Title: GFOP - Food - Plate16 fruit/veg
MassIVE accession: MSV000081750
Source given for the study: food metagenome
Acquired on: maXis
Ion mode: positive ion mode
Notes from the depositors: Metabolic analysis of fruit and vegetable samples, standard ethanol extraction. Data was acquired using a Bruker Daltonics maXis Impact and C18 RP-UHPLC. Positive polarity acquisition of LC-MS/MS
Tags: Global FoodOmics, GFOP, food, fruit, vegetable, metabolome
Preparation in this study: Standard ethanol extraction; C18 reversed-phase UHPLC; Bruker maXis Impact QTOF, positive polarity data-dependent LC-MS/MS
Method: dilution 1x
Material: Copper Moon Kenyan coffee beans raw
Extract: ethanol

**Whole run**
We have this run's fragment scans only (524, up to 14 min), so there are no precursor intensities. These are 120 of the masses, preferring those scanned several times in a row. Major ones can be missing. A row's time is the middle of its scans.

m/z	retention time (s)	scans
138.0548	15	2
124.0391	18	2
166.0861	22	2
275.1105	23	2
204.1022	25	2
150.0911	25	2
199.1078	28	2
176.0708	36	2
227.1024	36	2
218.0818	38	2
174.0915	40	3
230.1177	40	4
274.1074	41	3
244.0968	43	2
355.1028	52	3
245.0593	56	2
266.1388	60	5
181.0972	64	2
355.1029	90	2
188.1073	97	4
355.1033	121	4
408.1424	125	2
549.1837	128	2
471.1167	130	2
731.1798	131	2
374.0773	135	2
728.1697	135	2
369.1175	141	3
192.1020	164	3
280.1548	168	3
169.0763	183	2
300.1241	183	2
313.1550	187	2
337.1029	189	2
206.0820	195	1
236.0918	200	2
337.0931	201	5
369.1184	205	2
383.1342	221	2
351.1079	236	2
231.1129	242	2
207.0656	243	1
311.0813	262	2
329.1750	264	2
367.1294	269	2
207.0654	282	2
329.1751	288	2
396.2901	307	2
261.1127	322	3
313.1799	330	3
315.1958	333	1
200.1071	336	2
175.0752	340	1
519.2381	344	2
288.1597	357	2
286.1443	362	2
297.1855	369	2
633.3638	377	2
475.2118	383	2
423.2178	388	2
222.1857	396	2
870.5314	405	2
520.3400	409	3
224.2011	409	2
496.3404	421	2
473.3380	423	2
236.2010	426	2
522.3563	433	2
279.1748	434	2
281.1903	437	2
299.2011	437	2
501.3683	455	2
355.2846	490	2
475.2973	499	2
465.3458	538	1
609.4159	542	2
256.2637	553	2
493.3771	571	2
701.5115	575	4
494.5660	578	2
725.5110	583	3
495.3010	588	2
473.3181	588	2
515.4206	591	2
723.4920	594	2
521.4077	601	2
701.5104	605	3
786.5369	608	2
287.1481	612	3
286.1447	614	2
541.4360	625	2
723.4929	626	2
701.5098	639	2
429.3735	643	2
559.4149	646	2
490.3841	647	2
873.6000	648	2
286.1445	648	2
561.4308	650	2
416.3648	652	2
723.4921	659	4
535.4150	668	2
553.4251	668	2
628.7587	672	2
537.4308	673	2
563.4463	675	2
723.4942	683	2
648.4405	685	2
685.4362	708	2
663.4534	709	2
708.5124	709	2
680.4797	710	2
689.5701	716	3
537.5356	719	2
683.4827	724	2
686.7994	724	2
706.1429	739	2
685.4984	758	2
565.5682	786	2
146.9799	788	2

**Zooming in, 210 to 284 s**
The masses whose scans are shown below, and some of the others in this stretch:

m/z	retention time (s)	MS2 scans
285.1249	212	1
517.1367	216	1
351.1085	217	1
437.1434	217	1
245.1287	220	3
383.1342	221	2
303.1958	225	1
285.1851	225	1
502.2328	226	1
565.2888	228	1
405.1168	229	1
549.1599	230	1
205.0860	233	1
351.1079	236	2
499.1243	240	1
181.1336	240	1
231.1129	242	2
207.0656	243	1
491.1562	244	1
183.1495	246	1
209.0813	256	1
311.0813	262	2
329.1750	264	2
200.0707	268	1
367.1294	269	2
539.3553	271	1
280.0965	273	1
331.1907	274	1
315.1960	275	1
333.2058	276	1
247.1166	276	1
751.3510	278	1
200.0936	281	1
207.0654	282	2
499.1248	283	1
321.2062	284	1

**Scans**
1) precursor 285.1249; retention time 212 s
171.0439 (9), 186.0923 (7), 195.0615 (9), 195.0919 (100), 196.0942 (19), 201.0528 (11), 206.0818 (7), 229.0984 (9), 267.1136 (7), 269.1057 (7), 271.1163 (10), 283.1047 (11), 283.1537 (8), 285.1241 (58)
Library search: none. No formula scored well.

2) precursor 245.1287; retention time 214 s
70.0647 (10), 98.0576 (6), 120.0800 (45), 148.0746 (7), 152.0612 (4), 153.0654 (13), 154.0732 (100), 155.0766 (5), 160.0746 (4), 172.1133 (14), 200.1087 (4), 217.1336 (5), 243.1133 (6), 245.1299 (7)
The ion is C14H17N2O2+.
Fragment ions: 70.0647 C4H8N+ | 120.0800 C8H10N+ | 148.0746 C9H10NO+ | 153.0654 C7H9N2O2+ | 154.0732 C7H10N2O2+• | 160.0746 C10H10NO+ | 217.1336 C13H17N2O+ | 245.1299 C14H17N2O2+ precursor

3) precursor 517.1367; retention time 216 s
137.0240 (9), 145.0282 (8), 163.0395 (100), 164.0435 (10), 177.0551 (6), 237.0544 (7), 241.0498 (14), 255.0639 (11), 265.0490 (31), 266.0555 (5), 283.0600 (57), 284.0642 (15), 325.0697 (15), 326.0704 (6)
Ion C25H25O12+, likely [M+H]+ of C25H24O12; structure open.
Candidates for C25H24O12 [M+H]+, with the chance of each: O=C(C=Cc1ccc2c(c1)OC(=O)CC(c1ccc(O)c(O)c1)O2)OC1CC(O)(C(=O)O)CC(O)C1O (in silico) 8% | Cynarin, O=C(C=Cc1ccc(O)c(O)c1)OC1CC(OC(=O)C=Cc2ccc(O)c(O)c2)(C(=O)O)CC(O)C1O 7% | 3,4-di-O-caffeoylquinic acid, O=C(C=Cc1ccc(O)c(O)c1)OC1CC(O)(C(=O)O)CC(O)C1OC(=O)C=Cc1ccc(O)c(O)c1 6% | Isochlorogenic acid A, O=C(C=Cc1ccc(O)c(O)c1)OC1CC(O)(C(=O)O)CC(OC(=O)C=Cc2ccc(O)c(O)c2)C1O 5% | something else 74%
Fragment ions: 137.0240 C7H5O3+ | 145.0282 C9H5O2+ | 163.0395 C9H7O3+ | 177.0551 C10H9O3+ | 237.0544 C15H9O3+ | 241.0498 C14H9O4+ | 255.0639 C15H11O4+ | 265.0490 C16H9O4+ | 283.0600 C16H11O5+ | 325.0697 C18H13O6+

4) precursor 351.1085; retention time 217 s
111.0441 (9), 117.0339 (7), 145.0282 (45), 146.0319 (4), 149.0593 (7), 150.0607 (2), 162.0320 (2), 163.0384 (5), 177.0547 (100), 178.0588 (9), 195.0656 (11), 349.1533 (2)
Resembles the [M+H-H2O]+ spectrum of Chlorogenic Acid (O=C(C=Cc1ccc(O)c(O)c1)OC1CC(O)(C(=O)O)CC(O)C1O, m/z 337.0918); the precursor differs by +CH2. That gives C17H19O8+. Suggests one more CH2 (methylated form or homolog). The formula is firmer than the structure.
Fragment ions: 111.0441 C6H7O2+ | 117.0339 C8H5O+ | 145.0282 C9H5O2+ | 149.0593 C9H9O2+ | 163.0384 C9H7O3+ | 177.0547 C10H9O3+

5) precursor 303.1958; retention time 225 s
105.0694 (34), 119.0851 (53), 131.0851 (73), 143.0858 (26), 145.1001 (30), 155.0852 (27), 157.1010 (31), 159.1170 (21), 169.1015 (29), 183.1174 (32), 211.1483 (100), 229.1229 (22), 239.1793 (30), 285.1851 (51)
The ion is C19H27O3+.
Fragment ions: 105.0694 C8H9+ | 119.0851 C9H11+ | 131.0851 C10H11+ | 143.0858 C11H11+ | 145.1001 C11H13+ | 155.0852 C12H11+ | 157.1010 C12H13+ | 159.1170 C12H15+ | 169.1015 C13H13+ | 183.1174 C14H15+ | 211.1483 C16H19+ | 229.1229 C15H17O2+ | 239.1793 C18H23+ | 285.1851 C19H25O2+

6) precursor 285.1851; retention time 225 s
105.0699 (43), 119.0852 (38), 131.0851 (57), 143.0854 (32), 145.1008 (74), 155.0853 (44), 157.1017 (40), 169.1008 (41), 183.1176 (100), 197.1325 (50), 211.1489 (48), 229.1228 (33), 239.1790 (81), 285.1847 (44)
The ion is C19H25O2+.
Fragment ions: 105.0699 C8H9+ | 119.0852 C9H11+ | 131.0851 C10H11+ | 143.0854 C11H11+ | 145.1008 C11H13+ | 155.0853 C12H11+ | 157.1017 C12H13+ | 169.1008 C13H13+ | 197.1325 C15H17+ | 229.1228 C15H17O2+ | 239.1790 C18H23+ | 285.1847 C19H25O2+ precursor

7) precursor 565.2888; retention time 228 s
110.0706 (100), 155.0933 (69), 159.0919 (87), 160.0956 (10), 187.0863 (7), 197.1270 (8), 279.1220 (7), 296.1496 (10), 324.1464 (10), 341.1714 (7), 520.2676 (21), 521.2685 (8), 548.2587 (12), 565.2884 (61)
Ion C28H37N8O5+, likely [M+H]+ of C28H36N8O5; structure open.
Candidates for C28H36N8O5 [M+H]+, with the chance of each: CC(C)CC(NC(=O)C1CCC(=O)N1)C(=O)NC(Cc1c[nH]c2ccccc12)C(=O)NC(Cc1cnc[nH]1)C(N)=O (in silico) 12% | CCC(C)C(NC(=O)C1CCC(=O)N1)C(=O)NC(Cc1c[nH]c2ccccc12)C(=O)NC(Cc1cnc[nH]1)C(N)=O (in silico) 6% | something else 82%
Fragment ions: 110.0706 C5H8N3+ | 155.0933 C6H11N4O+ | 159.0919 C10H11N2+ | 187.0863 C11H11N2O+ | 279.1220 C15H19O5+ | 341.1714 C17H21N6O2+ | 520.2676 C27H34N7O4+ | 548.2587 C28H34N7O5+ | 565.2884 C28H37N8O5+ precursor

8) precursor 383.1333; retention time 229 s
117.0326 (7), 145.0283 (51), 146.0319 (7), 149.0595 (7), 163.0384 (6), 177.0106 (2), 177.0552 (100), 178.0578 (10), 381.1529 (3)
Tentatively Methyl 3-O-feruloylquinate, COC(=O)C1(O)CC(O)C(O)C(OC(=O)C=Cc2ccc(O)c(OC)c2)C1 or a related isomer (C18H22O9, [M+H]+).
Candidates for C18H22O9 [M+H]+, with the chance of each: Methyl 3-O-feruloylquinate, COC(=O)C1(O)CC(O)C(O)C(OC(=O)C=Cc2ccc(O)c(OC)c2)C1 20% | COC(=O)C1(O)CC(O)C(OC(=O)C=Cc2ccc(O)c(OC)c2)C(O)C1 11% | something else 69%
Fragment ions: 117.0326 C8H5O+ | 145.0283 C9H5O2+ | 149.0595 C9H9O2+ | 163.0384 C9H7O3+ | 177.0552 C10H9O3+

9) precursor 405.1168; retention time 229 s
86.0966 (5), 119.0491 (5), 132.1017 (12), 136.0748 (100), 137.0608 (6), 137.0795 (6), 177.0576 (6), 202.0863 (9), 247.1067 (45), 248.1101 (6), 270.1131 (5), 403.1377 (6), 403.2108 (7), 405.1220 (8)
The ion is C18H22NaO9+. This ion alone may not settle the call. Some main peaks are unassigned, so the spectrum may be mixed.

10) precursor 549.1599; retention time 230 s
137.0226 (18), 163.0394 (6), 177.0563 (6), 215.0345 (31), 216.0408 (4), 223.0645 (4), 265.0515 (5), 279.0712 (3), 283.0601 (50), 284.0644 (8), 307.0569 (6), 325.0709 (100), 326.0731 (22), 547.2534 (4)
Tentative composition C26H29O13+.
Fragment ions: 137.0226 C7H5O3+ | 163.0394 C9H7O3+ | 215.0345 C12H7O4+ | 283.0601 C16H11O5+ | 325.0709 C18H13O6+

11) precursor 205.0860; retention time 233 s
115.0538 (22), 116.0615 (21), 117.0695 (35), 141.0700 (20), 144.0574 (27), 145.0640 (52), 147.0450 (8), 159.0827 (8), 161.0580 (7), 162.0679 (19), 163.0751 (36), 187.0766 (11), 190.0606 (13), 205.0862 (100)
The ion is C12H13O3+.
Fragment ions: 115.0538 C9H7+ | 116.0615 C9H8+• | 117.0695 C9H9+ | 141.0700 C11H9+ | 144.0574 C10H8O+• | 145.0640 C10H9O+ | 162.0679 C10H10O2+• | 163.0751 C10H11O2+ | 205.0862 C12H13O3+ precursor

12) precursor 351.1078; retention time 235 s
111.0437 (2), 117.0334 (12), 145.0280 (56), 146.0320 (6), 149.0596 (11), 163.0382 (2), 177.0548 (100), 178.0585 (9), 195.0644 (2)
The ion is C17H19O8+. Likely class: Cinnamic acids and derivatives.
Fragment ions: 117.0334 C8H5O+ | 145.0280 C9H5O2+ | 149.0596 C9H9O2+ | 177.0548 C10H9O3+

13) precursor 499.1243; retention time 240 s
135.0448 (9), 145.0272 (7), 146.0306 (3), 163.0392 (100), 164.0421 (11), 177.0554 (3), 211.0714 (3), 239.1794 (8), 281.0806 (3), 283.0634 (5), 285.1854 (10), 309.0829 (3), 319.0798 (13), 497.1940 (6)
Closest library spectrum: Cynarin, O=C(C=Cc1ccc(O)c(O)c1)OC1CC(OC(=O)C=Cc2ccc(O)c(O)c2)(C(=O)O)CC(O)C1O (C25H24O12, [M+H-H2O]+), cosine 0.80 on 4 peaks; too weak to name it. No formula scored well.

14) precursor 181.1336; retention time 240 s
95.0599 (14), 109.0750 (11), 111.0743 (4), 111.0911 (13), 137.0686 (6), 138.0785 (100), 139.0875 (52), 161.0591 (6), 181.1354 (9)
Tentative composition C10H17N2O+. The call may need more than this one scan.
Candidates for C10H16N2O [M+H]+, with the chance of each: 5,6-dimethyl-3-(2-methylpropyl)-1H-pyrazin-2-one, Cc1nc(CC(C)C)c(=O)[nH]c1C 7% | 1,6-dimethyl-3-(2-methylpropyl)pyrazin-2-one, Cc1cnc(CC(C)C)c(=O)n1C 3% | something else 90%
Fragment ions: 95.0599 C5H7N2+ | 109.0750 C6H9N2+ | 111.0911 C6H11N2+ | 138.0785 C7H10N2O+•

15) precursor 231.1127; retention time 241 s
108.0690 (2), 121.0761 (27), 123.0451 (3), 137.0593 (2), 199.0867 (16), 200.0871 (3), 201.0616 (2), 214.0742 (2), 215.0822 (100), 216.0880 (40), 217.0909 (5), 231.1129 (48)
Ion C13H15N2O2+, likely [M+H]+ of C13H14N2O2; structure open.
Candidates for C13H14N2O2 [M+H]+, with the chance of each: 2-methoxy-4-[(E)-2-(5-methyl-1H-pyrazol-3-yl)ethenyl]phenol, COc1cc(C=Cc2cc(C)[nH]n2)ccc1O 8% | 3-methoxy-4-[(E)-2-(5-methyl-1H-pyrazol-3-yl)ethenyl]phenol, COc1cc(O)ccc1C=Cc1cc(C)[nH]n1 5% | 2-methoxy-5-[2-(5-methyl-1H-pyrazol-3-yl)ethenyl]phenol, COc1ccc(C=Cc2cc(C)[nH]n2)cc1O 4% | something else 83%
Fragment ions: 121.0761 C7H9N2+ | 199.0867 C12H11N2O+ | 215.0822 C12H11N2O2+ | 231.1129 C13H15N2O2+ precursor

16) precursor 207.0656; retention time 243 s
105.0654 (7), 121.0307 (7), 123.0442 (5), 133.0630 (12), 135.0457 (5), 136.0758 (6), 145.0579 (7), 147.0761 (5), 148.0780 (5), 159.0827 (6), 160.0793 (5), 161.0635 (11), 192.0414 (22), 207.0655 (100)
The ion is C11H11O4+.

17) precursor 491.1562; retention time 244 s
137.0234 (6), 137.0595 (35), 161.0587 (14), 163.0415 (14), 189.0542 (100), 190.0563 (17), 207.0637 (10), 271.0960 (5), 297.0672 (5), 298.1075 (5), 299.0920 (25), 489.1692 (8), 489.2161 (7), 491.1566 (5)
Tentative composition C24H27O11+.
Fragment ions: 137.0234 C7H5O3+ | 137.0595 C8H9O2+ | 161.0587 C10H9O2+ | 189.0542 C11H9O3+ | 271.0960 C16H15O4+ | 299.0920 C17H15O5+ | 491.1566 C24H27O11+ precursor

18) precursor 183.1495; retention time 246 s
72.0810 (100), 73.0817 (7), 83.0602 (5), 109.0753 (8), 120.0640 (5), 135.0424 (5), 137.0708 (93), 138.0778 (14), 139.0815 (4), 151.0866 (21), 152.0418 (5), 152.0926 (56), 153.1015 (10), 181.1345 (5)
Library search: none. No formula scored well. Fragments with one fitting formula: 109.0753 C6H9N2+, 83.0602 C4H7N2+, 72.0810 C4H10N+.

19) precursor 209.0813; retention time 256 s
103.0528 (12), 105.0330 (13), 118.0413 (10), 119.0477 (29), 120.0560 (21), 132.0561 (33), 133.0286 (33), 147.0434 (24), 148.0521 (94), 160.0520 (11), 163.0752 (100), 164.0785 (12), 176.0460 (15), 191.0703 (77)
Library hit: 3,4-Dimethoxycinnamic acid; C11H12O4; [M+H]+; COc1ccc(C=CC(=O)O)cc1OC.
Fragment ions: 105.0330 C7H5O+ | 118.0413 C8H6O+• | 120.0560 C8H8O+• | 132.0561 C9H8O+• | 133.0286 C8H5O2+ | 147.0434 C9H7O2+ coumaroyl acylium | 148.0521 C9H8O2+• | 160.0520 C10H8O2+• | 163.0752 C10H11O2+ | 176.0460 C10H8O3+• | 191.0703 C11H11O3+

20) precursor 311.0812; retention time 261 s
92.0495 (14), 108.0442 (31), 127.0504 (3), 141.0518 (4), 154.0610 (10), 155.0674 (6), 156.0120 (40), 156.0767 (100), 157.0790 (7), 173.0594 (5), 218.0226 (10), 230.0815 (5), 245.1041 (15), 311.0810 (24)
Likely Sulfadimethoxine, COc1cc(NS(=O)(=O)c2ccc(N)cc2)nc(OC)n1 (C12H14N4O4S, [M+H]+).
Candidates for C12H14N4O4S [M+H]+, with the chance of each: Sulfadimethoxine, COc1cc(NS(=O)(=O)c2ccc(N)cc2)nc(OC)n1 79% | sulphamoprine, COc1cc(OC)nc(NS(=O)(=O)c2ccc(N)cc2)n1 9% | Sulfadoxine, COc1ncnc(NS(=O)(=O)c2ccc(N)cc2)c1OC 5% | something else 7%
Fragment ions: 92.0495 C6H6N+ (*c1ccc(N)cc1) | 108.0442 C6H6NO+ | 154.0610 C6H8N3O2+ (*Nc1cc(OC)nc(OC)n1) | 156.0120 C6H6NO2S+ (*S(=O)(=O)c1ccc(N)cc1) | 156.0767 C6H10N3O2+ (*Nc1cc(OC)nc(OC)n1) | 218.0226 C6H8N3O4S+ (*S(=O)(=O)Nc1cc(OC)nc(OC)n1) | 311.0810 C12H15N4O4S+ precursor

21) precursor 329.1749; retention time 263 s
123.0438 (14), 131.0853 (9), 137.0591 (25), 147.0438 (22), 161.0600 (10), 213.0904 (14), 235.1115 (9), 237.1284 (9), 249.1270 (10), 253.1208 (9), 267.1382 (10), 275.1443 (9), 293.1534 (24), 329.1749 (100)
The ion is C20H25O4+.
Fragment ions: 123.0438 C7H7O2+ | 131.0853 C10H11+ | 137.0591 C8H9O2+ | 147.0438 C9H7O2+ | 161.0600 C10H9O2+ | 213.0904 C14H13O2+ | 235.1115 C17H15O+ | 249.1270 C18H17O+ | 253.1208 C17H17O2+ | 267.1382 C18H19O2+ | 293.1534 C20H21O2+ | 329.1749 C20H25O4+ precursor

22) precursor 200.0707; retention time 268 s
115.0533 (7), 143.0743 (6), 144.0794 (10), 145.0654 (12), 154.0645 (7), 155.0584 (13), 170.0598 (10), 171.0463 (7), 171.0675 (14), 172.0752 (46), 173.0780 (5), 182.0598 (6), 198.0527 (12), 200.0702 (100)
Ion C12H10NO2+, likely [M+H]+ of C12H9NO2; structure open.
Candidates for C12H9NO2 [M+H]+, with the chance of each: Indophenol, O=C1C=CC(=Nc2ccc(O)cc2)C=C1 25% | 10H-phenoxazin-2-ol, Oc1ccc2c(c1)Nc1ccccc1O2 3% | something else 72%
Fragment ions: 115.0533 C9H7+ | 145.0654 C10H9O+ | 154.0645 C11H8N+ | 170.0598 C11H8NO+ | 171.0675 C11H9NO+• | 172.0752 C11H10NO+ | 182.0598 C12H8NO+ | 200.0702 C12H10NO2+ precursor

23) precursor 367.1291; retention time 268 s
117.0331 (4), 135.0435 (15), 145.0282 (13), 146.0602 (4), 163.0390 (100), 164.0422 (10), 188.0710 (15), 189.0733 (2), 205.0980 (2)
Level 2: N-Caffeoyltryptophan | C20H18N2O5 | [M+H]+ | O=C(C=Cc1ccc(O)c(O)c1)NC(Cc1c[nH]c2ccccc12)C(=O)O.
Fragment ions: 117.0331 C8H5O+ | 135.0435 C8H7O2+ (*C=Cc1ccc(O)c(O)c1) | 145.0282 C9H5O2+ | 146.0602 C9H8NO+ | 163.0390 C9H7O3+ caffeoyl acylium | 188.0710 C11H10NO2+ (*C(Cc1c[nH]c2ccccc12)C(=O)O)

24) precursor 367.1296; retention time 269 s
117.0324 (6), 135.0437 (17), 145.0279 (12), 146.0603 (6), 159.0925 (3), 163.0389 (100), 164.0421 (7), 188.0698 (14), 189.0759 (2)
[M+H]+ of N-Caffeoyltryptophan (C20H18N2O5); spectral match. O=C(C=Cc1ccc(O)c(O)c1)NC(Cc1c[nH]c2ccccc12)C(=O)O.
Fragment ions: 117.0324 C8H5O+ | 135.0437 C8H7O2+ (*C=Cc1ccc(O)c(O)c1) | 145.0279 C9H5O2+ | 146.0603 C9H8NO+ | 163.0389 C9H7O3+ caffeoyl acylium | 188.0698 C11H10NO2+ (*C(Cc1c[nH]c2ccccc12)C(=O)O)

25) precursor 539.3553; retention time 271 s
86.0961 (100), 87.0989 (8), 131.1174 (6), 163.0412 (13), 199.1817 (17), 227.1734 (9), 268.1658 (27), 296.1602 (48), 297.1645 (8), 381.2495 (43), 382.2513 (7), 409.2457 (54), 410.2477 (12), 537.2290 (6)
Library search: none. No formula scored well. Fragments with one fitting formula: 86.0961 C5H12N+. Commonly read as 86.0961 (leucine or isoleucine immonium), though other structures fit.

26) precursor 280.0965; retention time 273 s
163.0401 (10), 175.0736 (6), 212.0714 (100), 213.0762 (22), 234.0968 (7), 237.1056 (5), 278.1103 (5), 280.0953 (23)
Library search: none. No formula scored well.

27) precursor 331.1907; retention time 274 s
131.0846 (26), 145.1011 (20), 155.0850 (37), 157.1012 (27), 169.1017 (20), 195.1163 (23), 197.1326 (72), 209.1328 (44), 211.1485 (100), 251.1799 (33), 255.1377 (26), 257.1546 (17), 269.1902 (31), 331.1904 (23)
The ion is C20H27O4+.
Fragment ions: 131.0846 C10H11+ | 145.1011 C11H13+ | 155.0850 C12H11+ | 157.1012 C12H13+ | 169.1017 C13H13+ | 195.1163 C15H15+ | 197.1326 C15H17+ | 209.1328 C16H17+ | 211.1485 C16H19+ | 251.1799 C19H23+ | 255.1377 C17H19O2+ | 269.1902 C19H25O+ | 331.1904 C20H27O4+ precursor

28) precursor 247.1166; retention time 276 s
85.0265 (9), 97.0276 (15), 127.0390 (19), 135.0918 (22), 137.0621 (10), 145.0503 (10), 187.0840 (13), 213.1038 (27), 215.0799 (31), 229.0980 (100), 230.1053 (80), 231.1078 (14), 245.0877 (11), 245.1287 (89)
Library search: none. No formula scored well. Fragments with one fitting formula: 135.0918 C8H11N2+, 127.0390 C6H7O3+.

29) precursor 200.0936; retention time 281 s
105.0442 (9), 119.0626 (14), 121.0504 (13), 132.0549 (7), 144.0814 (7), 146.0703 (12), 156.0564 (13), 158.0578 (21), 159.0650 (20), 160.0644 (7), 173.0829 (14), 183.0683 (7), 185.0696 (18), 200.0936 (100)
The ion is C10H10N5+.

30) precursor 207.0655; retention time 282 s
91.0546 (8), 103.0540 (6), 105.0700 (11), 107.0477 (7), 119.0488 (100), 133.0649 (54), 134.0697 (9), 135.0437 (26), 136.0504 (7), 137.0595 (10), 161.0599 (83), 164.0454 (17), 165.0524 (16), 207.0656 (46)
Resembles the [M+H-H2O]+ spectrum of Sinapyl alcohol (COc1cc(C=CCO)cc(OC)c1O, m/z 193.0859); the precursor differs by +O -H2. That gives C11H11O4+. Likely change: CH2 oxidized to a carbonyl. The scaffold is a hypothesis.
Fragment ions: 91.0546 C7H7+ | 103.0540 C8H7+ | 105.0700 C8H9+ | 119.0488 C8H7O+ | 133.0649 C9H9O+ | 135.0437 C8H7O2+ | 137.0595 C8H9O2+ | 161.0599 C10H9O2+ | 207.0656 C11H11O4+ precursor

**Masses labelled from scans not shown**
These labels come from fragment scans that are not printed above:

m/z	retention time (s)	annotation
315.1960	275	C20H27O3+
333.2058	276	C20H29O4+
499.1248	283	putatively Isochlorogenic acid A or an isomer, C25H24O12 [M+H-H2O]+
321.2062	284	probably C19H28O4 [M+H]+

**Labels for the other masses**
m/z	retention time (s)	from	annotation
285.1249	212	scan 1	not assigned
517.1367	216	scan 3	probably C25H24O12 [M+H]+
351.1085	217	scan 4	C17H19O8+
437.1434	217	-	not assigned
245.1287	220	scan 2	C14H17N2O2+
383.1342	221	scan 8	tentatively Methyl 3-O-feruloylquinate or an isomer, C18H22O9 [M+H]+
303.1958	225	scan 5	C19H27O3+
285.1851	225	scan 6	C19H25O2+
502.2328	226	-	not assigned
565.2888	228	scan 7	probably C28H36N8O5 [M+H]+
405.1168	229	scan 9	probably C18H22NaO9+ (the spectrum may be mixed)
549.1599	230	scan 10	tentatively C26H29O13+
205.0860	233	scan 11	C12H13O3+
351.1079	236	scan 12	C17H19O8+
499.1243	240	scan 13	not assigned
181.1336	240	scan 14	tentatively C10H17N2O+
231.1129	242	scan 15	probably C13H14N2O2 [M+H]+
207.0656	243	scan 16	probably C11H11O4+
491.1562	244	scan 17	tentatively C24H27O11+
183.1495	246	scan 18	not assigned
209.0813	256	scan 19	putatively 3,4-Dimethoxycinnamic acid, C11H12O4 [M+H]+
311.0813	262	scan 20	likely Sulfadimethoxine, C12H14N4O4S [M+H]+, often an added standard
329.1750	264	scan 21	C20H25O4+
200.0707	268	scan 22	probably C12H9NO2 [M+H]+
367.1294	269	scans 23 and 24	putatively N-Caffeoyltryptophan, C20H18N2O5 [M+H]+
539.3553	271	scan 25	not assigned
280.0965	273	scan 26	not assigned
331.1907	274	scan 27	C20H27O4+
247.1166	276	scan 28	not assigned
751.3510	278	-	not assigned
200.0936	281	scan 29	probably C10H10N5+
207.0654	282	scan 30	C11H11O4+